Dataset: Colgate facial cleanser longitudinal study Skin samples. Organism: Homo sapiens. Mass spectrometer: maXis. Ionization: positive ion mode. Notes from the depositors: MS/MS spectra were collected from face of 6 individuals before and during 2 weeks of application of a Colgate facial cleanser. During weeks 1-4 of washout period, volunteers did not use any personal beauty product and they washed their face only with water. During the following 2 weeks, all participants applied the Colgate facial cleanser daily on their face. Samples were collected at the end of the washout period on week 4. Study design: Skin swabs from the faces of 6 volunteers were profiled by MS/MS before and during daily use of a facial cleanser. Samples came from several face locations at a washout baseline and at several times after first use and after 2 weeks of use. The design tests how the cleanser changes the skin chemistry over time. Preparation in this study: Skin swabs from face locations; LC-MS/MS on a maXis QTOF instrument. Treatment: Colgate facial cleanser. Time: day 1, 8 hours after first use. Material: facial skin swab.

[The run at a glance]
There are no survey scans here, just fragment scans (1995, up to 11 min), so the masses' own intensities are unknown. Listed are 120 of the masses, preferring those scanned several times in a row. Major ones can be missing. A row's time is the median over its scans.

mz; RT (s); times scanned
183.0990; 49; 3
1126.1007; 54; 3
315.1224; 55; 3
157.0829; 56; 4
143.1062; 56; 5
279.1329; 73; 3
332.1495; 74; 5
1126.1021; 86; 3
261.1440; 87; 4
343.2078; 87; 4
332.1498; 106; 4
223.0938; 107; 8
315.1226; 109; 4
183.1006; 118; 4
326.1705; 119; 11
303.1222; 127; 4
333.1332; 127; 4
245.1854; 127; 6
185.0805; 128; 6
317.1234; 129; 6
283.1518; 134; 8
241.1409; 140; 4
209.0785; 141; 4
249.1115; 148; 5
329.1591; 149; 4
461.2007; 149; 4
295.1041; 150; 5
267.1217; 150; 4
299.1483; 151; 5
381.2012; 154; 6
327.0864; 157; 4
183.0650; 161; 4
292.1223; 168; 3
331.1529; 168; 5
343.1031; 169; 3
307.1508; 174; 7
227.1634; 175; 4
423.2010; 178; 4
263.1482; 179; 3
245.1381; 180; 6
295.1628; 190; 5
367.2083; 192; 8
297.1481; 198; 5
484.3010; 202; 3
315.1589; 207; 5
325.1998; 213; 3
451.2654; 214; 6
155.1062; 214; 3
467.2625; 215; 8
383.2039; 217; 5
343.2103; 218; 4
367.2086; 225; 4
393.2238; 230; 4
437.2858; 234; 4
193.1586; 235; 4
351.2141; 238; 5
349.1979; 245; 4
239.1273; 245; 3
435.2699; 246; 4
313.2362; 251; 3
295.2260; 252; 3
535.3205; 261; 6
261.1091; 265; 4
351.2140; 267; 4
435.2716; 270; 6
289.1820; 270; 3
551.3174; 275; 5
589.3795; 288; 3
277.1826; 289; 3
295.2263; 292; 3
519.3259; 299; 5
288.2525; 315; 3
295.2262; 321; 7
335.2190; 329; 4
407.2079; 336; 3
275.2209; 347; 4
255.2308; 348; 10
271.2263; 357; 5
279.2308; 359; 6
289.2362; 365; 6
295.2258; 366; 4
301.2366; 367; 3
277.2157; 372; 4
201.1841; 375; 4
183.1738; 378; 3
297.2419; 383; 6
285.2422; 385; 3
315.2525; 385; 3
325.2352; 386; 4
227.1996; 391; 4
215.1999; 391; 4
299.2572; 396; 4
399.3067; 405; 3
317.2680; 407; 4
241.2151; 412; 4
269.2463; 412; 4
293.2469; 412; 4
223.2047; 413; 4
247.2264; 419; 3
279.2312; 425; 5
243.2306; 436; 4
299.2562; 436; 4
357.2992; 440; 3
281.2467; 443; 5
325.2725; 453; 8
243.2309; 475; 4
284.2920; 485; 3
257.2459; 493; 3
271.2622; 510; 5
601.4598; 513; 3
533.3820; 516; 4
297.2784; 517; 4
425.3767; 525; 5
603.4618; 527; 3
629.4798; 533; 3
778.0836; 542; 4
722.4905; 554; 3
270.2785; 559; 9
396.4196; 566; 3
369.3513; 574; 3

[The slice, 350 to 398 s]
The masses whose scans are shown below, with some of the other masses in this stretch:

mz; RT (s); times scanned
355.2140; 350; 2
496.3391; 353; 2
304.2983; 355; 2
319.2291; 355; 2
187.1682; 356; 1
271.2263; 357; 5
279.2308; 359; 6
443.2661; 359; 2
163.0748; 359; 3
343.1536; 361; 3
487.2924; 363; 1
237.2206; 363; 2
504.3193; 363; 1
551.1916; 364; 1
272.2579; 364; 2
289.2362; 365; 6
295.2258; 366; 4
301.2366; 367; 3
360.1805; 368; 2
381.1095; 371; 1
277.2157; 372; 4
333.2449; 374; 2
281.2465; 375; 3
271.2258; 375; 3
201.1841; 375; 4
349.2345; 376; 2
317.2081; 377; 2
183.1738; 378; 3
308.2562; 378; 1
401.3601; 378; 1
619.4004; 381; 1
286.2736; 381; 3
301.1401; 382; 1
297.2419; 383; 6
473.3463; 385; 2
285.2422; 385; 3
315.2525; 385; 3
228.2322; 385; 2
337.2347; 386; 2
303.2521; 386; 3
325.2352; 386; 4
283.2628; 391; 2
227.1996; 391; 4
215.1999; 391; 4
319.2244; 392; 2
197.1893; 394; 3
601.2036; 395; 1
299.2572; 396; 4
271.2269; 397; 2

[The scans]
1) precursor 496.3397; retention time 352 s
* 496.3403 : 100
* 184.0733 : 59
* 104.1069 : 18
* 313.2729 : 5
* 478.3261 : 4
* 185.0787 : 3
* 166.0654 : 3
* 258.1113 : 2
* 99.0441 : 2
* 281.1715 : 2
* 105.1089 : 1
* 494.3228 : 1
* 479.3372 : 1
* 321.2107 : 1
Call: LPC 16:0, C24H50NO7P, [M+H]+; lysophosphatidylcholine by its class-specific fragments. The spectrum gives chain length, not branching or attachment site.
Fragment ions:
  496.3403: precursor
  478.3261: C24H49NO6P+ (H2O lost)
  313.2729: C19H37O3+
  184.0733: C5H15NO4P+
  166.0654: C12H8N+
  104.1069: C5H14NO+

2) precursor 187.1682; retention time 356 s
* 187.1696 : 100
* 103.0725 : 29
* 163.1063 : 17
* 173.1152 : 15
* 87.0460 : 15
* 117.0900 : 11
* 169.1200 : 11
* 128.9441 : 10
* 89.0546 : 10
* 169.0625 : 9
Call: Ion formula probably C11H23O2+.

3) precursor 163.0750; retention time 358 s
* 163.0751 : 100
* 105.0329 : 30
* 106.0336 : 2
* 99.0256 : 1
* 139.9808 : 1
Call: The ion is C10H11O2+. Possibly formed in the source.
Fragment ions:
  163.0751: precursor
  105.0329: C7H5O+ (C3H6O lost)

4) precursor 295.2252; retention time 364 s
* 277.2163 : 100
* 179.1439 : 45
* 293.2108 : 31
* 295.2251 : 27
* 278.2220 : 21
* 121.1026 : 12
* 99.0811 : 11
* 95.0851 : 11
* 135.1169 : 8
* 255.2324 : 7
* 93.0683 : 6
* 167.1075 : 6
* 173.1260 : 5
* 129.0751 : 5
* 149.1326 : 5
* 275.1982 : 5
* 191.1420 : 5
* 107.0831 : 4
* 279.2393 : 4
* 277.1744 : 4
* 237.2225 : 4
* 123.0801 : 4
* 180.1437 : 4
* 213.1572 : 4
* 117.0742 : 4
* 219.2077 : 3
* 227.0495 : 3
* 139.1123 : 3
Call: The ion is C18H31O3+.
Fragment ions:
  295.2251: precursor
  277.2163: C18H29O2+ (H2O lost)
  237.2225: C16H29O+ (C2H2O2 lost)
  191.1420: C13H19O+
  179.1439: C12H19O+
  167.1075: C10H15O2+
  149.1326: C11H17+
  135.1169: C10H15+
  99.0811: C6H11O+
  95.0851: C7H11+

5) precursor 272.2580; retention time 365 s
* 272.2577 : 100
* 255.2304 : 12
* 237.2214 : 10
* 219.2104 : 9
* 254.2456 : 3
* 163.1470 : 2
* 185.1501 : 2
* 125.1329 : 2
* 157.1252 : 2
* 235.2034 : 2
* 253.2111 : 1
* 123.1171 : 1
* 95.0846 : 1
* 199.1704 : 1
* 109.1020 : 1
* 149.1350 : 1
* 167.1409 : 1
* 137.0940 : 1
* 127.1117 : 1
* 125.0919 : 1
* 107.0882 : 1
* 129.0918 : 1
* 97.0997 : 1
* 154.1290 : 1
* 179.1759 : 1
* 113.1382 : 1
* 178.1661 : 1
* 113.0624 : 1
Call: The ion is C16H34NO2+.
Fragment ions:
  272.2577: precursor
  255.2304: C16H31O2+ (NH3 lost)
  254.2456: C16H32NO+ (H2O lost)
  237.2214: C16H29O+ (H2O + NH3 lost)
  219.2104: C16H27+ (2 H2O + NH3 lost)
  199.1704: C12H23O2+ (C4H11N lost)
  129.0918: C7H13O2+
  127.1117: C8H15O+
  125.1329: C9H17+
  123.1171: C9H15+
  109.1020: C8H13+
  95.0846: C7H11+

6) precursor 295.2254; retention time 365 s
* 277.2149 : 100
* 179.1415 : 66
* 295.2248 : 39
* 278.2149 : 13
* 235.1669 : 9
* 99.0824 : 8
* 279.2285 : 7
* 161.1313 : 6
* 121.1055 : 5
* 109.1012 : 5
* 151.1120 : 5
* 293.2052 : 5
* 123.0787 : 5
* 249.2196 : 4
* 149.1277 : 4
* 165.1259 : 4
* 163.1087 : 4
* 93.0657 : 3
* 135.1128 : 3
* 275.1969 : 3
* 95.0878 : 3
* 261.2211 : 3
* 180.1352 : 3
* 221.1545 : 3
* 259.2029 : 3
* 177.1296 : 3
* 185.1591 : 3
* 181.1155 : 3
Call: Ion C18H31O3+, likely [M+H]+ of C18H30O3; structure open.
Fragment ions:
  295.2248: precursor
  277.2149: C18H29O2+ (H2O lost)
  249.2196: C17H29O+ (CH2O2 lost)
  235.1669: C15H23O2+ (C3H8O lost)
  179.1415: C12H19O+
  165.1259: C11H17O+
  161.1313: C12H17+
  151.1120: C10H15O+
  109.1012: C8H13+

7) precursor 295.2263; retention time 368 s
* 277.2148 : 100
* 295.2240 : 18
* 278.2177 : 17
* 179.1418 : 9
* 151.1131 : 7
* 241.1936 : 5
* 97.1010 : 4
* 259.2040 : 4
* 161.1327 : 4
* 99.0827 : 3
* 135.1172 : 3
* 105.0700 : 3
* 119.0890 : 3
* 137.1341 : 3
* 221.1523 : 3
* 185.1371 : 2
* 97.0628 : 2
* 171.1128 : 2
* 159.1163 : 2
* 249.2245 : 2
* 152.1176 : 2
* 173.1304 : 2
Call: Ion C18H31O3+, likely [M+H]+ of C18H30O3; structure open.
Fragment ions:
  295.2240: precursor
  277.2148: C18H29O2+ (H2O lost)
  259.2040: C18H27O+ (2 H2O lost)
  241.1936: C18H25+ (3 H2O lost)
  179.1418: C12H19O+
  97.1010: C7H13+

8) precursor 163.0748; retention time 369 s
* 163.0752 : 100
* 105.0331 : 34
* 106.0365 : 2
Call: The ion is C10H11O2+. Possibly formed in the source.
Fragment ions:
  163.0752: precursor
  105.0331: C7H5O+ (C3H6O lost)

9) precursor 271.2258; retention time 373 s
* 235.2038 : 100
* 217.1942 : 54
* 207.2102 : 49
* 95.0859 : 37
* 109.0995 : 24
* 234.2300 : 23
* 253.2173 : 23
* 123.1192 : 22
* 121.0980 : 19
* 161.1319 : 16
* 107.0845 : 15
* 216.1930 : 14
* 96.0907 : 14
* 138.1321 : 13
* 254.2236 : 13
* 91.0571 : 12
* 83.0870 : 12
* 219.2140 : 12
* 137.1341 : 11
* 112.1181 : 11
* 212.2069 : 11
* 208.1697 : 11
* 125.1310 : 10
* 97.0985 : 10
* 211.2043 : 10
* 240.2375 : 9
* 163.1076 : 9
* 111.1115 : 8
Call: The ion is C16H31O3+.
Fragment ions:
  253.2173: C16H29O2+ (H2O lost)
  235.2038: C16H27O+ (2 H2O lost)
  217.1942: C16H25+ (3 H2O lost)
  211.2043: C14H27O+ (C2H4O2 lost)
  207.2102: C15H27+ (CH2O2 + H2O lost)
  125.1310: C9H17+
  107.0845: C8H11+
  95.0859: C7H11+

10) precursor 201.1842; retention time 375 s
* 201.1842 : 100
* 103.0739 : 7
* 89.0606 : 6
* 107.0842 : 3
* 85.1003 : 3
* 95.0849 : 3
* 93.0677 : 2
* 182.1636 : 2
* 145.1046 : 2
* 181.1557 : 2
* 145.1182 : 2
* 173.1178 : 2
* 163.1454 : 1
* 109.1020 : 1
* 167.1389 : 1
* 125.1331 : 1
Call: Ion C12H25O2+, likely [M+H]+ of C12H24O2; structure open.
Fragment ions:
  201.1842: precursor
  125.1331: C9H17+ (C3H8O2 lost)
  109.1020: C8H13+
  107.0842: C8H11+
  103.0739: C5H11O2+ (C7H14 lost)
  95.0849: C7H11+
  85.1003: C6H13+

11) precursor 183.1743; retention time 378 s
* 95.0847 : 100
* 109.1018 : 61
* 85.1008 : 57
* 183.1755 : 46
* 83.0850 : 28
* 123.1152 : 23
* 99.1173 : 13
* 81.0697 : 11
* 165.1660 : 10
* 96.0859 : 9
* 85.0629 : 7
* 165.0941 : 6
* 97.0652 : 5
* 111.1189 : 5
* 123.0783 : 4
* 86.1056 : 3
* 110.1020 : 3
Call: The ion is C12H23O+.
Fragment ions:
  183.1755: precursor
  109.1018: C8H13+ (C4H10O lost)
  99.1173: C7H15+ (C5H8O lost)
  97.0652: C6H9O+ (C6H14 lost)
  95.0847: C7H11+ (C5H12O lost)
  85.1008: C6H13+ (C6H10O lost)
  83.0850: C6H11+
  81.0697: C6H9+

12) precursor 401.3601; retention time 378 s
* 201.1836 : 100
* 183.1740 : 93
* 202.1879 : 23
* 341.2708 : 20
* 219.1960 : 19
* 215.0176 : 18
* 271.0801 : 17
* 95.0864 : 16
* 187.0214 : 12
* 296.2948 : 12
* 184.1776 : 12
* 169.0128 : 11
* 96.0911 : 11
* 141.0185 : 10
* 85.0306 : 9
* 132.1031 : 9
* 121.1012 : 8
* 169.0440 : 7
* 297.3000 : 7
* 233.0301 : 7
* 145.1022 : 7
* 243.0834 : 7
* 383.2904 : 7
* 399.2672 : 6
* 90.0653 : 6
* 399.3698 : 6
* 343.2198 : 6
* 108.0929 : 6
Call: Appears at about the same time as scan 10, and together they fit one molecule, C12H24O2, as [M+H]+ there and [2M+H]+ here. The ion is then C24H49O4+.
Fragment ions:
  219.1960: C12H27O3+
  201.1836: C12H25O2+
  183.1740: C12H23O+
  145.1022: C11H13+
  121.1012: C9H13+
  95.0864: C7H11+

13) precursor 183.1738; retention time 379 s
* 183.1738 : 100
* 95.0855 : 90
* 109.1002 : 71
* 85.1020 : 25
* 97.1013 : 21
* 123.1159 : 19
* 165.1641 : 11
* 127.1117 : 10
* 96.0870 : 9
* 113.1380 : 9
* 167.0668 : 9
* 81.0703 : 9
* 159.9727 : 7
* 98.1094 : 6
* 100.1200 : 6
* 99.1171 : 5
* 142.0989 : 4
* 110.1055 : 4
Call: The ion is C12H23O+.
Fragment ions:
  183.1738: precursor
  165.1641: C12H21+ (H2O lost)
  127.1117: C8H15O+ (C4H8 lost)
  123.1159: C9H15+ (C3H8O lost)
  109.1002: C8H13+ (C4H10O lost)
  99.1171: C7H15+ (C5H8O lost)
  97.1013: C7H13+ (C5H10O lost)
  95.0855: C7H11+ (C5H12O lost)
  85.1020: C6H13+ (C6H10O lost)
  81.0703: C6H9+

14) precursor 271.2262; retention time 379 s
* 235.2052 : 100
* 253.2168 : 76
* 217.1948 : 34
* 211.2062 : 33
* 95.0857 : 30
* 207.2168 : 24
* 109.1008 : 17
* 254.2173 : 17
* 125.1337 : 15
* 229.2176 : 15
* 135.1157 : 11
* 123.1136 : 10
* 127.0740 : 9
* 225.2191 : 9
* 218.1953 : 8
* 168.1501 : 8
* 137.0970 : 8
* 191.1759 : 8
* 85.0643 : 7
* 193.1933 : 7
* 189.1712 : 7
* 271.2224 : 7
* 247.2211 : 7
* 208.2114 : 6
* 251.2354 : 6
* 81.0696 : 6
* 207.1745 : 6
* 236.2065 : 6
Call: The ion is C16H31O3+.
Fragment ions:
  253.2168: C16H29O2+ (H2O lost)
  235.2052: C16H27O+ (2 H2O lost)
  229.2176: C14H29O2+ (C2H2O lost)
  225.2191: C15H29O+ (CH2O2 lost)
  217.1948: C16H25+ (3 H2O lost)
  211.2062: C14H27O+ (C2H4O2 lost)
  207.1745: C14H23O+
  193.1933: C14H25+ (C2H6O3 lost)
  137.0970: C9H13O+
  135.1157: C10H15+
  127.0740: C7H11O2+
  109.1008: C8H13+
  95.0857: C7H11+
  85.0643: C5H9O+
  81.0696: C6H9+

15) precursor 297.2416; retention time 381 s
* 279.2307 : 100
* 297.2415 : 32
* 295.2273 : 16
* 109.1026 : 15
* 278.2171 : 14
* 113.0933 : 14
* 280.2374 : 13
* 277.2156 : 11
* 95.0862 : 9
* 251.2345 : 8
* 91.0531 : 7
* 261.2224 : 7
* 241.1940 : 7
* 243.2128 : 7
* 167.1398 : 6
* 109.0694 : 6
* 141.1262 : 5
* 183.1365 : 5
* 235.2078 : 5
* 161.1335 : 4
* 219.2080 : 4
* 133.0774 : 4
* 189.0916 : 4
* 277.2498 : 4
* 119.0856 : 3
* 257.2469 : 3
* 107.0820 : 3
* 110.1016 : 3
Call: The ion is C18H33O3+.
Fragment ions:
  297.2415: precursor
  279.2307: C18H31O2+ (H2O lost)
  261.2224: C18H29O+ (2 H2O lost)
  251.2345: C17H31O+ (CH2O2 lost)
  183.1365: C11H19O2+
  161.1335: C12H17+
  141.1262: C9H17O+
  95.0862: C7H11+
  91.0531: C7H7+

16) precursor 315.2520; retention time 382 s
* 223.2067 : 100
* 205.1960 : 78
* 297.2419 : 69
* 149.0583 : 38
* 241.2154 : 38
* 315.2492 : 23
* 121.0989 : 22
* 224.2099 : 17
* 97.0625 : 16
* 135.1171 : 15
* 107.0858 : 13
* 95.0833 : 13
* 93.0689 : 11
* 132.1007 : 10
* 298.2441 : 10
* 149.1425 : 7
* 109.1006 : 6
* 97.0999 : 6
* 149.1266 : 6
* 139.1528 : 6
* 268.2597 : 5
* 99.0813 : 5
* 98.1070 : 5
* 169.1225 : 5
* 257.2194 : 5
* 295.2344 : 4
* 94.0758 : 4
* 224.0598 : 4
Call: Ion C18H35O4+, likely [M+H]+ of C18H34O4; structure open.
Fragment ions:
  315.2492: precursor
  297.2419: C18H33O3+ (H2O lost)
  241.2154: C15H29O2+ (C3H6O2 lost)
  223.2067: C15H27O+ (C3H8O3 lost)
  205.1960: C15H25+
  169.1225: C10H17O2+
  135.1171: C10H15+
  109.1006: C8H13+
  107.0858: C8H11+
  99.0813: C6H11O+
  97.0999: C7H13+
  93.0689: C7H9+

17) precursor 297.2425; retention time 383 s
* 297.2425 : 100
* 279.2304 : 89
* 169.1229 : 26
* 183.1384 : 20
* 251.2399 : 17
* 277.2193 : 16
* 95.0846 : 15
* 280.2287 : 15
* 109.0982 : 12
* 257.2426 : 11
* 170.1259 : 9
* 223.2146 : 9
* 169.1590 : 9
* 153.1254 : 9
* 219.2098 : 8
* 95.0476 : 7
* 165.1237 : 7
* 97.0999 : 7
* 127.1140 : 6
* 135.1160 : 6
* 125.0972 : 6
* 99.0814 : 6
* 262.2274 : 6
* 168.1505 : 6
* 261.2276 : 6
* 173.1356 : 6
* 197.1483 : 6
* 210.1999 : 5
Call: The ion is C18H33O3+.
Fragment ions:
  297.2425: precursor
  279.2304: C18H31O2+ (H2O lost)
  219.2098: C16H27+ (C2H6O3 lost)
  183.1384: C11H19O2+
  169.1590: C11H21O+
  169.1229: C10H17O2+
  135.1160: C10H15+
  125.0972: C8H13O+
  99.0814: C6H11O+
  97.0999: C7H13+
  95.0846: C7H11+

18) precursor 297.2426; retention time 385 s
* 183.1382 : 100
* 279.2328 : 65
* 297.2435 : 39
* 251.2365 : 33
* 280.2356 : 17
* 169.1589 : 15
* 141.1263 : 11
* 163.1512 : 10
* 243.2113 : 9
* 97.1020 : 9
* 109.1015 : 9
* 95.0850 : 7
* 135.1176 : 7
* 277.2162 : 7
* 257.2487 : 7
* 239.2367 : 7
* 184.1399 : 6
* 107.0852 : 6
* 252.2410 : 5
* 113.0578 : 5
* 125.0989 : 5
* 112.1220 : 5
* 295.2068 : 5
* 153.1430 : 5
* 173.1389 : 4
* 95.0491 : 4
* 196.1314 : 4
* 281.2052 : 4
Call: The ion is C18H33O3+.
Fragment ions:
  297.2435: precursor
  279.2328: C18H31O2+ (H2O lost)
  251.2365: C17H31O+ (CH2O2 lost)
  243.2113: C18H27+ (3 H2O lost)
  239.2367: C16H31O+ (C2H2O2 lost)
  183.1382: C11H19O2+
  169.1589: C11H21O+
  141.1263: C9H17O+
  135.1176: C10H15+
  109.1015: C8H13+
  107.0852: C8H11+
  97.1020: C7H13+
  95.0850: C7H11+
  95.0491: C6H7O+

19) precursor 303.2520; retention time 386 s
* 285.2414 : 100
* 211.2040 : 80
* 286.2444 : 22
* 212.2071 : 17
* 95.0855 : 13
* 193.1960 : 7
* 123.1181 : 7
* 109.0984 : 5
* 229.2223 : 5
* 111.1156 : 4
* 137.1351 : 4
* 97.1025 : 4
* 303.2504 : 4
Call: MG 14:0, C17H34O4, [M+H]+ (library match).
Fragment ions:
  303.2504: precursor
  285.2414: C17H33O3+ (H2O lost)
  211.2040: C14H27O+ (C3H8O3 lost)
  193.1960: C14H25+
  111.1156: C8H15+
  95.0855: C7H11+

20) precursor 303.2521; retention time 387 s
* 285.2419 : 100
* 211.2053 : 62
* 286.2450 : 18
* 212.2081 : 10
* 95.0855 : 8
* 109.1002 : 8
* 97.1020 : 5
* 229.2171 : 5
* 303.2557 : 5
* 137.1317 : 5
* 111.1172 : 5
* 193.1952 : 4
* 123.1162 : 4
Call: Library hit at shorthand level: MG 14:0 | C17H34O4 | [M+H]+.
Fragment ions:
  303.2557: precursor
  285.2419: C17H33O3+ (H2O lost)
  229.2171: C14H29O2+ (C3H6O2 lost)
  211.2053: C14H27O+ (C3H8O3 lost)
  193.1952: C14H25+
  137.1317: C10H17+
  123.1162: C9H15+
  111.1172: C8H15+
  109.1002: C8H13+
  97.1020: C7H13+
  95.0855: C7H11+

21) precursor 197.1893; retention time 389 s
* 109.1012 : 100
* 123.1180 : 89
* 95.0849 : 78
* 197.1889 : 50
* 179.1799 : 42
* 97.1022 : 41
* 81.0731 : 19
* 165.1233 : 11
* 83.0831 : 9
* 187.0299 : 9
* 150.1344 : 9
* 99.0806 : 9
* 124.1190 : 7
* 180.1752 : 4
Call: The ion is C13H25O+.
Fragment ions:
  197.1889: precursor
  179.1799: C13H23+ (H2O lost)
  109.1012: C8H13+ (C5H12O lost)
  99.0806: C6H11O+ (C7H14 lost)
  97.1022: C7H13+
  95.0849: C7H11+

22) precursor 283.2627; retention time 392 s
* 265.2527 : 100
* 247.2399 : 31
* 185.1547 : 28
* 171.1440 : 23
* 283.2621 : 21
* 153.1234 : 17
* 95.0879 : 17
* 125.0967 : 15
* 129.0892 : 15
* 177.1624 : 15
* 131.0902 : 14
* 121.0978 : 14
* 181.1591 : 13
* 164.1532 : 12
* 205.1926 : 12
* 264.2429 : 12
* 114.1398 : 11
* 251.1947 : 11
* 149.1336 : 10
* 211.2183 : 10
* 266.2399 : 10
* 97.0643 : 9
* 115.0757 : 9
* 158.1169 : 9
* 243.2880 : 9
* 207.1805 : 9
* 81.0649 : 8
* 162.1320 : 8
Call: The ion is C18H35O2+.
Fragment ions:
  283.2621: precursor
  265.2527: C18H33O+ (H2O lost)
  247.2399: C18H31+ (2 H2O lost)
  185.1547: C11H21O2+ (C7H14 lost)
  181.1591: C12H21O+
  149.1336: C11H17+
  125.0967: C8H13O+
  115.0757: C6H11O2+
  97.0643: C6H9O+
Chance of each structure for C18H34O2 [M+H]+:
  5-tetradecyloxolan-2-one, CCCCCCCCCCCCCCC1CCC(=O)O1: 0.07
  none of these: 0.93

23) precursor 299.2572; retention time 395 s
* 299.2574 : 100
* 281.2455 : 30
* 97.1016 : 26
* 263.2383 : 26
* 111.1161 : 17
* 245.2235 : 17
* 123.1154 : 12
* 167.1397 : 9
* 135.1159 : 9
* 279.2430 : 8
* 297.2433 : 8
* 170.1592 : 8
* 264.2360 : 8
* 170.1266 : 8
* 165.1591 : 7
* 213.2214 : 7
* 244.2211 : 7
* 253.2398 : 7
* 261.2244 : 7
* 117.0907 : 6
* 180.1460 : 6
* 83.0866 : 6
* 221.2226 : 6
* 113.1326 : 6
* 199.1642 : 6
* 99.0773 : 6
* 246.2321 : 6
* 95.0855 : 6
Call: The ion is C18H35O3+.
Fragment ions:
  299.2574: precursor
  281.2455: C18H33O2+ (H2O lost)
  263.2383: C18H31O+ (2 H2O lost)
  213.2214: C14H29O+ (C4H6O2 lost)
  135.1159: C10H15+
  123.1154: C9H15+
  117.0907: C6H13O2+
  113.1326: C8H17+
  111.1161: C8H15+
  97.1016: C7H13+
  95.0855: C7H11+
  83.0866: C6H11+

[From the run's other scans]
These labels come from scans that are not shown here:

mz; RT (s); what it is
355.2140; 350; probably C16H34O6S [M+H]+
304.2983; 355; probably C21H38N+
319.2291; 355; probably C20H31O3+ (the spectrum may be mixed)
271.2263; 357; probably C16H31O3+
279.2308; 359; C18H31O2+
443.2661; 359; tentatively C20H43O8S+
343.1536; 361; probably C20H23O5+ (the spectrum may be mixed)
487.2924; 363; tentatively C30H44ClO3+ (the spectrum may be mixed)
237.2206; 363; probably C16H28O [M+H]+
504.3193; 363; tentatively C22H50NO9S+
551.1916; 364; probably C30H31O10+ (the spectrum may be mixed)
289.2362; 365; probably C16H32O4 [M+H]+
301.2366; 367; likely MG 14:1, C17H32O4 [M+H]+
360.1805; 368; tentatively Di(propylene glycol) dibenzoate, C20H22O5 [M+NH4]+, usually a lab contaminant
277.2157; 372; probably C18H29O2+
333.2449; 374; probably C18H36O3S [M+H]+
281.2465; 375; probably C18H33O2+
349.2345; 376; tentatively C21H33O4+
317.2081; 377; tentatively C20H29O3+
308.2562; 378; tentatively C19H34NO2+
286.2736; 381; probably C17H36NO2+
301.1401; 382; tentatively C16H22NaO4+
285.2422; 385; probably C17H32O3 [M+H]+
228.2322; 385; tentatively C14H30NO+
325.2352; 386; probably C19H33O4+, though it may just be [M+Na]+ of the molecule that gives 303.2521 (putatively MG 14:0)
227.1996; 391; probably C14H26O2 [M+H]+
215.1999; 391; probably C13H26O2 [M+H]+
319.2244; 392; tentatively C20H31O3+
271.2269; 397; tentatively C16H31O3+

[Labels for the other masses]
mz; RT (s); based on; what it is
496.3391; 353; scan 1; LPC 16:0, C24H50NO7P [M+H]+
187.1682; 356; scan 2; tentatively C11H23O2+
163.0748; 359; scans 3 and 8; C10H11O2+
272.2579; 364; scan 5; C16H34NO2+
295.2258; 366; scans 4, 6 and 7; probably C18H30O3 [M+H]+
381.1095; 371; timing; probably [M+K]+ of the molecule that gives 360.1805 (tentatively Di(propylene glycol) dibenzoate), usually a lab contaminant
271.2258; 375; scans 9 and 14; C16H31O3+
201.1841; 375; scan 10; probably C12H24O2 [M+H]+
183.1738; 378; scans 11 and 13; C12H23O+
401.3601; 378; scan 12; tentatively C24H49O4+
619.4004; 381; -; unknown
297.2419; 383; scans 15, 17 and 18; C18H33O3+
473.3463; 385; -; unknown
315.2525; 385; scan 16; probably C18H34O4 [M+H]+
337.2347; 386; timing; probably [M+Na]+ of the molecule that gives 315.2525 (C18H34O4)
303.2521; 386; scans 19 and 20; putatively MG 14:0, C17H34O4 [M+H]+
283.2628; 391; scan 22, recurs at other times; C18H35O2+ (perhaps background, or a peak's tail)
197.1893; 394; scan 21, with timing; probably [M+H-H2O]+ of the molecule that gives 215.1999 (C13H26O2)
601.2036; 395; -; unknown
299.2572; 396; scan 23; C18H35O3+

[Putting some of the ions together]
- At 368 s, 2 masses probably come from one molecule, tentatively Di(propylene glycol) dibenzoate (C20H22O5), usually a lab contaminant: 360.1805 [M+NH4]+ and 381.1095 [M+K]+.
- At 385 s, 2 masses probably come from one molecule, C18H34O4: 315.2525 [M+H]+ and 337.2347 [M+Na]+.
- At 391 s, 2 masses probably come from one molecule, C13H26O2: 215.1999 [M+H]+ and 197.1893 [M+H-H2O]+.